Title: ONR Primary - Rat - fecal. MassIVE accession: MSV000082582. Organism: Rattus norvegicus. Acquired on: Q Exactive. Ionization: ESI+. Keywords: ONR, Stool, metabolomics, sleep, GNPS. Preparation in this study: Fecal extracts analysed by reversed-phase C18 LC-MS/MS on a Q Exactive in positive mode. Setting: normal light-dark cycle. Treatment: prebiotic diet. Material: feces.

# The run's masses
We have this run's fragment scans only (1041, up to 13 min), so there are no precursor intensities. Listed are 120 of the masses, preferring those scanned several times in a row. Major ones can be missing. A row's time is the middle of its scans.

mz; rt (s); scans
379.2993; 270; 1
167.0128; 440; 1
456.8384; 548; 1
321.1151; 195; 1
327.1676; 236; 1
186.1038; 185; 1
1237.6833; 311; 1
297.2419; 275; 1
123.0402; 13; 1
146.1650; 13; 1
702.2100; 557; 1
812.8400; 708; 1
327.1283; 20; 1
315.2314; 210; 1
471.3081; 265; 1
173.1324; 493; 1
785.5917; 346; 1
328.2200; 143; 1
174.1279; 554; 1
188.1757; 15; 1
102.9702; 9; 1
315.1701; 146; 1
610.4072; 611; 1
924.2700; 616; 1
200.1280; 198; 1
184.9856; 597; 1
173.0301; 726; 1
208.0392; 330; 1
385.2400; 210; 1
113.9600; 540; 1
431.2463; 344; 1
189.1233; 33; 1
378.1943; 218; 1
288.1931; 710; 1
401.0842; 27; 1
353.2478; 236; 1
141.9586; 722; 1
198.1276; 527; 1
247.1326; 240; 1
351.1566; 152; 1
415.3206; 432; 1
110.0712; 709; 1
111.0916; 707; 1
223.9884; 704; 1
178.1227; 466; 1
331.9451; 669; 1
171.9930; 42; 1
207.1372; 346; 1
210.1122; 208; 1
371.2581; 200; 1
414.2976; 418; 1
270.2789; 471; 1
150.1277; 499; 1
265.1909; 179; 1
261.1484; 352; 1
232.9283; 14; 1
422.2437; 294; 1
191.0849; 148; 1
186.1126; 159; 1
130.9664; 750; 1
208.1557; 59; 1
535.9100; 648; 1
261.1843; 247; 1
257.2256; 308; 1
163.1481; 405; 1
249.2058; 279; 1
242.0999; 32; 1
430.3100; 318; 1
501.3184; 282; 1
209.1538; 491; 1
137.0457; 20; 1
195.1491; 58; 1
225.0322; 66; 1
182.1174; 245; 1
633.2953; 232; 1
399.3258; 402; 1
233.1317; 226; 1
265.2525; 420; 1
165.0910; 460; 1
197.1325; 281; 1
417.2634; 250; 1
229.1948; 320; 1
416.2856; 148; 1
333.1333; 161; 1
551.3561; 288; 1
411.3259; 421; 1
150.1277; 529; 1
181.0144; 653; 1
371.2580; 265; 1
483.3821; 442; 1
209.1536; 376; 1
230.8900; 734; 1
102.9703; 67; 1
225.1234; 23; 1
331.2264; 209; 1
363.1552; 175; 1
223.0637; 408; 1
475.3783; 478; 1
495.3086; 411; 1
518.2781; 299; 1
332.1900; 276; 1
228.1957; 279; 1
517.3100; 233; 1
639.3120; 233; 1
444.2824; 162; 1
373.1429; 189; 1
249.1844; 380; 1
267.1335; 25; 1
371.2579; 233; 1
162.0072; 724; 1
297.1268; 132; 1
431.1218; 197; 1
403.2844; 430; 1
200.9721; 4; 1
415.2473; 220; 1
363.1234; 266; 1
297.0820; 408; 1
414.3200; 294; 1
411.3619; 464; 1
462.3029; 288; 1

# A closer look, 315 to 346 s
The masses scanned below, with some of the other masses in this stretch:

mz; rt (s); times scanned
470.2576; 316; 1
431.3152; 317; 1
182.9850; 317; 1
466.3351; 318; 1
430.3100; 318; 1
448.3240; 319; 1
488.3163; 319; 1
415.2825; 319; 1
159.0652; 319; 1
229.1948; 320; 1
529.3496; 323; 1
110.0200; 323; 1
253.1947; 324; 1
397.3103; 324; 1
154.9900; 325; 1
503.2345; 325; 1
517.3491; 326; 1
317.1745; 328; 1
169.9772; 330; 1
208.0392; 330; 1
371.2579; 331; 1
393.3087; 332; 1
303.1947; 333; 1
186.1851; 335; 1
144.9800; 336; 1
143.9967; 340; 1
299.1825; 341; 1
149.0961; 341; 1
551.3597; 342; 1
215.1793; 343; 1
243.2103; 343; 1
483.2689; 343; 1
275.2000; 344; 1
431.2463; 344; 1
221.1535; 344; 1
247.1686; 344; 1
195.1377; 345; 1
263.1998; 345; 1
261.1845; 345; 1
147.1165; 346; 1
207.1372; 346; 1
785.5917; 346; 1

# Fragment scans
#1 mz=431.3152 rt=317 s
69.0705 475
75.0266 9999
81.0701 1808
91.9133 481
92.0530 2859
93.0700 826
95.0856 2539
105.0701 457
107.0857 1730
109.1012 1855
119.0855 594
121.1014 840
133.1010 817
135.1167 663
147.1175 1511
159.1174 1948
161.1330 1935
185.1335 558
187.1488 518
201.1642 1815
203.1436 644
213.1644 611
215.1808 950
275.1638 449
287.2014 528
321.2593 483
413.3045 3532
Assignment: Ion formula probably C27H43O4+.
Peak assignments:
- 413.3045: C27H41O3+ (H2O lost)
- 287.2014: C19H27O2+
- 275.1638: C17H23O3+
- 213.1644: C16H21+
- 203.1436: C14H19O+
- 201.1642: C15H21+
- 187.1488: C14H19+
- 185.1335: C14H17+
- 161.1330: C12H17+
- 159.1174: C12H15+
- 147.1175: C11H15+
- 135.1167: C10H15+
- 133.1010: C10H13+
- 121.1014: C9H13+
- 119.0855: C9H11+
- 109.1012: C8H13+
- 107.0857: C8H11+
- 105.0701: C8H9+
- 95.0856: C7H11+
- 93.0700: C7H9+
- 81.0701: C6H9+
- 69.0705: C5H9+
Structure candidates for C27H46O6 [M+H-2H2O]+, most likely first:
- CC(CCC(=O)OCC(O)CO)C1CCC2C3C(O)CC4CC(O)CCC4(C)C3CCC12C (in silico) (0.06)
- CC(CCC(=O)OCC(O)CO)C1CCC2C3CC(O)C4CC(O)CCC4(C)C3CCC12C (in silico) (0.04)
- something else (0.90)

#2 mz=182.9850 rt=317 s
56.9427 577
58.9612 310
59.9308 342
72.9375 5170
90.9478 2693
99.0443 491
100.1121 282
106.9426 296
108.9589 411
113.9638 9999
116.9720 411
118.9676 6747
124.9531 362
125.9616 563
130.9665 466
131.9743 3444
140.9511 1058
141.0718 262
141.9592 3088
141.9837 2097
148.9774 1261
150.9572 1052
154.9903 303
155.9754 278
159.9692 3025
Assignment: Reads as inorganic or metal-containing ion.

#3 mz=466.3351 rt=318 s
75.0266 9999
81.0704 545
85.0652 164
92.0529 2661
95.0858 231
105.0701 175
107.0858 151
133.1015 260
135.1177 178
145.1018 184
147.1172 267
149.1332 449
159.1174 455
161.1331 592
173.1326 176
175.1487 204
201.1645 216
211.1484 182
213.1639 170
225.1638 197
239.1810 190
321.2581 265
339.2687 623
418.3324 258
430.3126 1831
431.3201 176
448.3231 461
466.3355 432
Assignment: Tentatively CSCCNC(=O)CCC(C)C1CCC2C3CCC4CC(O)CCC4(C)C3CC(O)C12C or a related isomer (C27H47NO3S, [M+H]+). Class: Steroids and steroid derivatives.
Peak assignments:
- 466.3355: C27H48NO3S+ (precursor)
- 448.3231: C27H46NO2S+ (H2O lost)
- 430.3126: C27H44NOS+ (2 H2O lost)
- 339.2687: C24H35O+
- 161.1331: C12H17+
- 159.1174: C12H15+
- 149.1332: C11H17+
- 92.0529: C3H10NS+
- 81.0704: C6H9+
- 75.0266: C3H7S+
Structure candidates for C27H47NO3S [M+H]+, most likely first:
- CSCCNC(=O)CCC(C)C1CCC2C3CCC4CC(O)CCC4(C)C3CC(O)C12C (0.25)
- CSCCNC(=O)CCC(C)C1CCC2C3C(O)CC4CC(O)CCC4(C)C3CCC12C (0.19)
- something else (0.56)

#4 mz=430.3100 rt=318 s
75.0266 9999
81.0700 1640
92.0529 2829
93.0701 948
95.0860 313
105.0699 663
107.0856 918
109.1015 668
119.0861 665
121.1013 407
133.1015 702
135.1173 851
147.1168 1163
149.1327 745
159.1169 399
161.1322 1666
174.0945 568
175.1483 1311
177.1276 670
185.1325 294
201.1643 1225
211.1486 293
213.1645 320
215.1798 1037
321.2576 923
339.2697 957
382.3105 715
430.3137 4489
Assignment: Candidate ion formulas, none certain: C22H44N3O3S+ 0.09. By mass alone: 161.1322 C12H17+, 149.1327 C11H17+, 147.1168 C11H15+, 135.1173 C10H15+, 133.1015 C10H13+, 119.0861 C9H11+, 109.1015 C8H13+, 107.0856 C8H11+, 105.0699 C8H9+, 93.0701 C7H9+, 81.0700 C6H9+.

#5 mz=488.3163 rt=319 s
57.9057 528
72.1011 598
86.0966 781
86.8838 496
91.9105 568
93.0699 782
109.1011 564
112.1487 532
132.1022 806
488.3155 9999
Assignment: Appears at about the same time as scan 3, and together they fit one molecule, C27H47NO3S, as [M+H]+ there and [M+Na]+ here. Tentatively CSCCNC(=O)CCC(C)C1CCC2C3CCC4CC(O)CCC4(C)C3CC(O)C12C or a related isomer (C27H47NO3S, [M+Na]+). Class: Steroids and steroid derivatives. This ion alone may not settle the call.
Peak assignments:
- 488.3155: C27H47NNaO3S+ (precursor)
- 132.1022: C6H14NO2+
- 109.1011: C8H13+
- 93.0699: C7H9+
- 86.0966: C5H12N+

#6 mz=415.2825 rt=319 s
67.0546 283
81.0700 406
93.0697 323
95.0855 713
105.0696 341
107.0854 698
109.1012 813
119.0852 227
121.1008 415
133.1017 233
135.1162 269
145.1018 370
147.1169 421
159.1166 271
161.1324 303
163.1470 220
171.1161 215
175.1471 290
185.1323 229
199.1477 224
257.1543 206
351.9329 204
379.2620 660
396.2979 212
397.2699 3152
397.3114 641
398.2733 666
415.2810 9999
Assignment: Ion C24H40NaO4+, likely [M+Na]+ of C24H40O4; structure open. Class: Steroids and steroid derivatives.
Peak assignments:
- 415.2810: C24H40NaO4+ (precursor)
- 199.1477: C15H19+
- 185.1323: C14H17+
- 171.1161: C13H15+
- 161.1324: C12H17+
- 159.1166: C12H15+
- 147.1169: C11H15+
- 145.1018: C11H13+
- 135.1162: C10H15+
- 133.1017: C10H13+
- 121.1008: C9H13+
- 119.0852: C9H11+
- 109.1012: C8H13+
- 107.0854: C8H11+
- 105.0696: C8H9+
- 95.0855: C7H11+
- 93.0697: C7H9+
- 81.0700: C6H9+
- 67.0546: C5H7+
Structure candidates for C24H40O4 [M+Na]+, most likely first:
- Isodeoxycholic acid, CC(CCC(=O)O)C1CCC2C3C(O)CC4CCCCC4(C)C3CC(O)C12C (0.11)
- Deoxycholic acid, CC(CCC(=O)O)C1CCC2C3CCC4CC(O)CCC4(C)C3CC(O)C12C (0.07)
- 3alpha,7alpha,12alpha-Trihydroxy-5beta-cholan-24-al, CC(CCC=O)C1CCC2C3C(O)CC4CC(O)CCC4(C)C3CC(O)C12C (0.06)
- CC(CCC(=O)O)C1CCC2C3CCC4CC(O)CCC4(C)C3C(O)CC12C (0.05)
- Avideoxycholic acid, CC(CCC(=O)O)C1C(O)CC2C3CCC4CC(O)CCC4(C)C3CCC21C (0.05)
- something else (0.66)

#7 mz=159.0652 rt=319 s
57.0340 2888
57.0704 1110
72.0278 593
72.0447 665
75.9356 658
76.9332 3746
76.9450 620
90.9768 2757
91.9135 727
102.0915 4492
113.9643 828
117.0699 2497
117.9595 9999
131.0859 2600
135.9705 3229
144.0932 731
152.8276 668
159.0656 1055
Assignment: Reads as inorganic or metal-containing ion. This scan alone may not settle the call.

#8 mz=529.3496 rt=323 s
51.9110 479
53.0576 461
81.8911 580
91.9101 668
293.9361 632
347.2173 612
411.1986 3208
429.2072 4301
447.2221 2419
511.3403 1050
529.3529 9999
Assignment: Ion formula probably C30H50NaO6+. This scan alone may not settle the call.

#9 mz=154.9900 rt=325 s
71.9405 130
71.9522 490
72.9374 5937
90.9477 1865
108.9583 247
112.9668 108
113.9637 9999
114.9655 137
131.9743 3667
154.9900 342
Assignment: Reads as inorganic or metal-containing ion.

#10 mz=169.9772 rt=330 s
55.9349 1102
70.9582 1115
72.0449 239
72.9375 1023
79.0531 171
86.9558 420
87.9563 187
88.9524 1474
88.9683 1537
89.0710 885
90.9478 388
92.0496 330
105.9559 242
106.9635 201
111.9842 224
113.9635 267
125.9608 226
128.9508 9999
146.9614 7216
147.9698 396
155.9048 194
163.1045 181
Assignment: Reads as inorganic or metal-containing ion.

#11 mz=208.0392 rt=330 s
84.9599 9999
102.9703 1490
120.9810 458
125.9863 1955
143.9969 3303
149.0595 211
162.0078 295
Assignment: Likely calcium adduct ion: CaC7H10N3O2+.

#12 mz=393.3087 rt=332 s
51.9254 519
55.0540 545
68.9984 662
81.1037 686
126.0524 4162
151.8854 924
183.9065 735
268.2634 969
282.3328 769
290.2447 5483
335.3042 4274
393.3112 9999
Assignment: Likely Myristamidopropyl betaine, CCCCCCCCCCCCCC(=O)NCCC[N+](C)(C)CC(=O)[O-] or a close isomer (C21H42N2O3, [M+Na]+). Class: Carboxylic acids and derivatives.
Peak assignments:
- 393.3112: C21H42N2NaO3+ (precursor)
- 335.3042: C19H40N2NaO+ (C2H2O2 lost)
- 290.2447: C17H33NNaO+
- 268.2634: C17H34NO+
- 126.0524: C4H9NNaO2+
- 55.0540: C4H7+

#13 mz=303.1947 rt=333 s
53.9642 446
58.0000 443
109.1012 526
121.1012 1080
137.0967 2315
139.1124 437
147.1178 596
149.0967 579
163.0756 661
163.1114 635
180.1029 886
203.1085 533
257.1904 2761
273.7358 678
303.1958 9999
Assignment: Tentatively Allethrin, C=CCC1=C(C)C(OC(=O)C2C(C=C(C)C)C2(C)C)CC1=O or a related isomer (C19H26O3, [M+H]+).
Peak assignments:
- 303.1958: C19H27O3+ (precursor)
- 257.1904: C18H25O+ (CH2O2 lost)
- 163.1114: C11H15O+
- 163.0756: C10H11O2+
- 149.0967: C10H13O+
- 147.1178: C11H15+
- 139.1124: C9H15O+
- 137.0967: C9H13O+
- 121.1012: C9H13+
- 109.1012: C8H13+
Structure candidates for C19H26O3 [M+H]+, most likely first:
- Allethrin, C=CCC1=C(C)C(OC(=O)C2C(C=C(C)C)C2(C)C)CC1=O (0.44)
- CC1(C(=O)O)CCCC2(C)C3=CCC4CC3(CCC12)CC4=O (0.20)
- CC12CCCC3(COC1=O)C1CCC4CC1(CCC23)CC4=O (0.11)
- COc1cc2c(cc1C)CCC1C(C)(C(=O)O)CCCC21C (0.03)
- something else (0.22)

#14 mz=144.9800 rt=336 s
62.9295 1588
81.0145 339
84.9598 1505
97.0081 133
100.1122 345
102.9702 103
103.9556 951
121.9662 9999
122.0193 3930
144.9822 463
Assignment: Reads as inorganic or metal-containing ion.

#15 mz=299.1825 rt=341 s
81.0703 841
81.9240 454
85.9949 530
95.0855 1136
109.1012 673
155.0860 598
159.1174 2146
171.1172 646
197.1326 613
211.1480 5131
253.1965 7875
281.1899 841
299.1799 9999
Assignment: By mass alone: 171.1172 C13H15+, 159.1174 C12H15+, 155.0860 C12H11+, 109.1012 C8H13+, 95.0855 C7H11+, 81.0703 C6H9+.

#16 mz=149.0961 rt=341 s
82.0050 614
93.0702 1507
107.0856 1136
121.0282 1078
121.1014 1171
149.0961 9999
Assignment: Ion C10H13O+, likely [M+H]+ of C10H12O; structure open.
Peak assignments:
- 149.0961: C10H13O+ (precursor)
- 121.1014: C9H13+ (CO lost)
- 107.0856: C8H11+ (C2H2O lost)
- 93.0702: C7H9+ (C3H4O lost)
Structure candidates for C10H12O [M+H]+, most likely first:
- 8-methylbicyclo[4.2.1]nona-2,4-dien-7-one, CC1C(=O)C2C=CC=CC1C2 (0.24)
- 6a-methyl-1-methylidene-5,6-dihydro-4H-pentalen-2-one, C=C1C(=O)C=C2CCCC12C (0.06)
- 4,6-bis(ethenyl)bicyclo[3.1.0]hexan-2-one, C=CC1CC(=O)C2C(C=C)C12 (0.05)
- something else (0.65)

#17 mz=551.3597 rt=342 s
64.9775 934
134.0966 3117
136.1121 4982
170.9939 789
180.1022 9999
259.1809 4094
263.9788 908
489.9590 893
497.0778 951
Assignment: By mass alone: 136.1121 C9H14N+, 134.0966 C9H12N+.

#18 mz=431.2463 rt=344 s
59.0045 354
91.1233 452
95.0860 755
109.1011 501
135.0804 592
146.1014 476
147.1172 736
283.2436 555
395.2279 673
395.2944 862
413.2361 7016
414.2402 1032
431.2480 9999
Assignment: Losses from the precursor: H2O to 413.2361. By mass alone: 147.1172 C11H15+, 135.0804 C9H11O+, 109.1011 C8H13+, 95.0860 C7H11+.

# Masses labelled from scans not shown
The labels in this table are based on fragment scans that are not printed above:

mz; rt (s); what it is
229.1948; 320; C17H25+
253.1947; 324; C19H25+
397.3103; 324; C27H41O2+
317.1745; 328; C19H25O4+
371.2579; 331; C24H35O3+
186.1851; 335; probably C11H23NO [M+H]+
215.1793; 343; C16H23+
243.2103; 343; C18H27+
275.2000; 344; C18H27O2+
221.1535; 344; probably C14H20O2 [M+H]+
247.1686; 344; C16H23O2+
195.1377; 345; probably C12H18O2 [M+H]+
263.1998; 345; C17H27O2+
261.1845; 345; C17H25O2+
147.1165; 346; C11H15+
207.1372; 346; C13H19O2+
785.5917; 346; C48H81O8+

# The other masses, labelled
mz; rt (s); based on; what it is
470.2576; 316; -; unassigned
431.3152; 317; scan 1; tentatively C27H43O4+
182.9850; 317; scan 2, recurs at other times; probably an inorganic or metal-containing ion (perhaps background, or a peak's tail)
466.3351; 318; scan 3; tentatively CSCCNC(=O)CCC(C)C1CCC2C3CCC4CC(O)CCC4(C)C3CC(O)C12C or an isomer, C27H47NO3S [M+H]+
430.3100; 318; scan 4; unassigned
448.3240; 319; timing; probably [M+H-H2O]+ of the molecule that gives 466.3351 (C27H47NO3S)
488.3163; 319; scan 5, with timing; probably [M+Na]+ of the molecule that gives 466.3351 (C27H47NO3S)
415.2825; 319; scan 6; probably C24H40O4 [M+Na]+
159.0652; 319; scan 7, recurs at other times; probably an inorganic or metal-containing ion (perhaps background, or a peak's tail)
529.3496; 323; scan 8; tentatively C30H50NaO6+
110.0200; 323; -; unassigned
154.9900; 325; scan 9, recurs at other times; probably an inorganic or metal-containing ion (perhaps background, or a peak's tail)
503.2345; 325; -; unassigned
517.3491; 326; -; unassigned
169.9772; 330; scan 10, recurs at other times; probably an inorganic or metal-containing ion (perhaps background, or a peak's tail)
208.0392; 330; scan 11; probably a calcium adduct ion
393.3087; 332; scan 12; likely Myristamidopropyl betaine or an isomer, C21H42N2O3 [M+Na]+, usually a lab contaminant
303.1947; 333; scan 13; tentatively Allethrin or an isomer, C19H26O3 [M+H]+
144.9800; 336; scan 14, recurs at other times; probably an inorganic or metal-containing ion (perhaps background, or a peak's tail)
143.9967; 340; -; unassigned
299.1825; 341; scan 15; unassigned
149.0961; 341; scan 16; probably C10H12O [M+H]+
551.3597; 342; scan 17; unassigned
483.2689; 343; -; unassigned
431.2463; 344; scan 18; unassigned

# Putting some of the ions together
- At 318 s, 3 masses probably come from one molecule, tentatively CSCCNC(=O)CCC(C)C1CCC2C3CCC4CC(O)CCC4(C)C3CC(O)C12C or an isomer (C27H47NO3S): 466.3351 [M+H]+, 488.3163 [M+Na]+ and 448.3240 [M+H-H2O]+.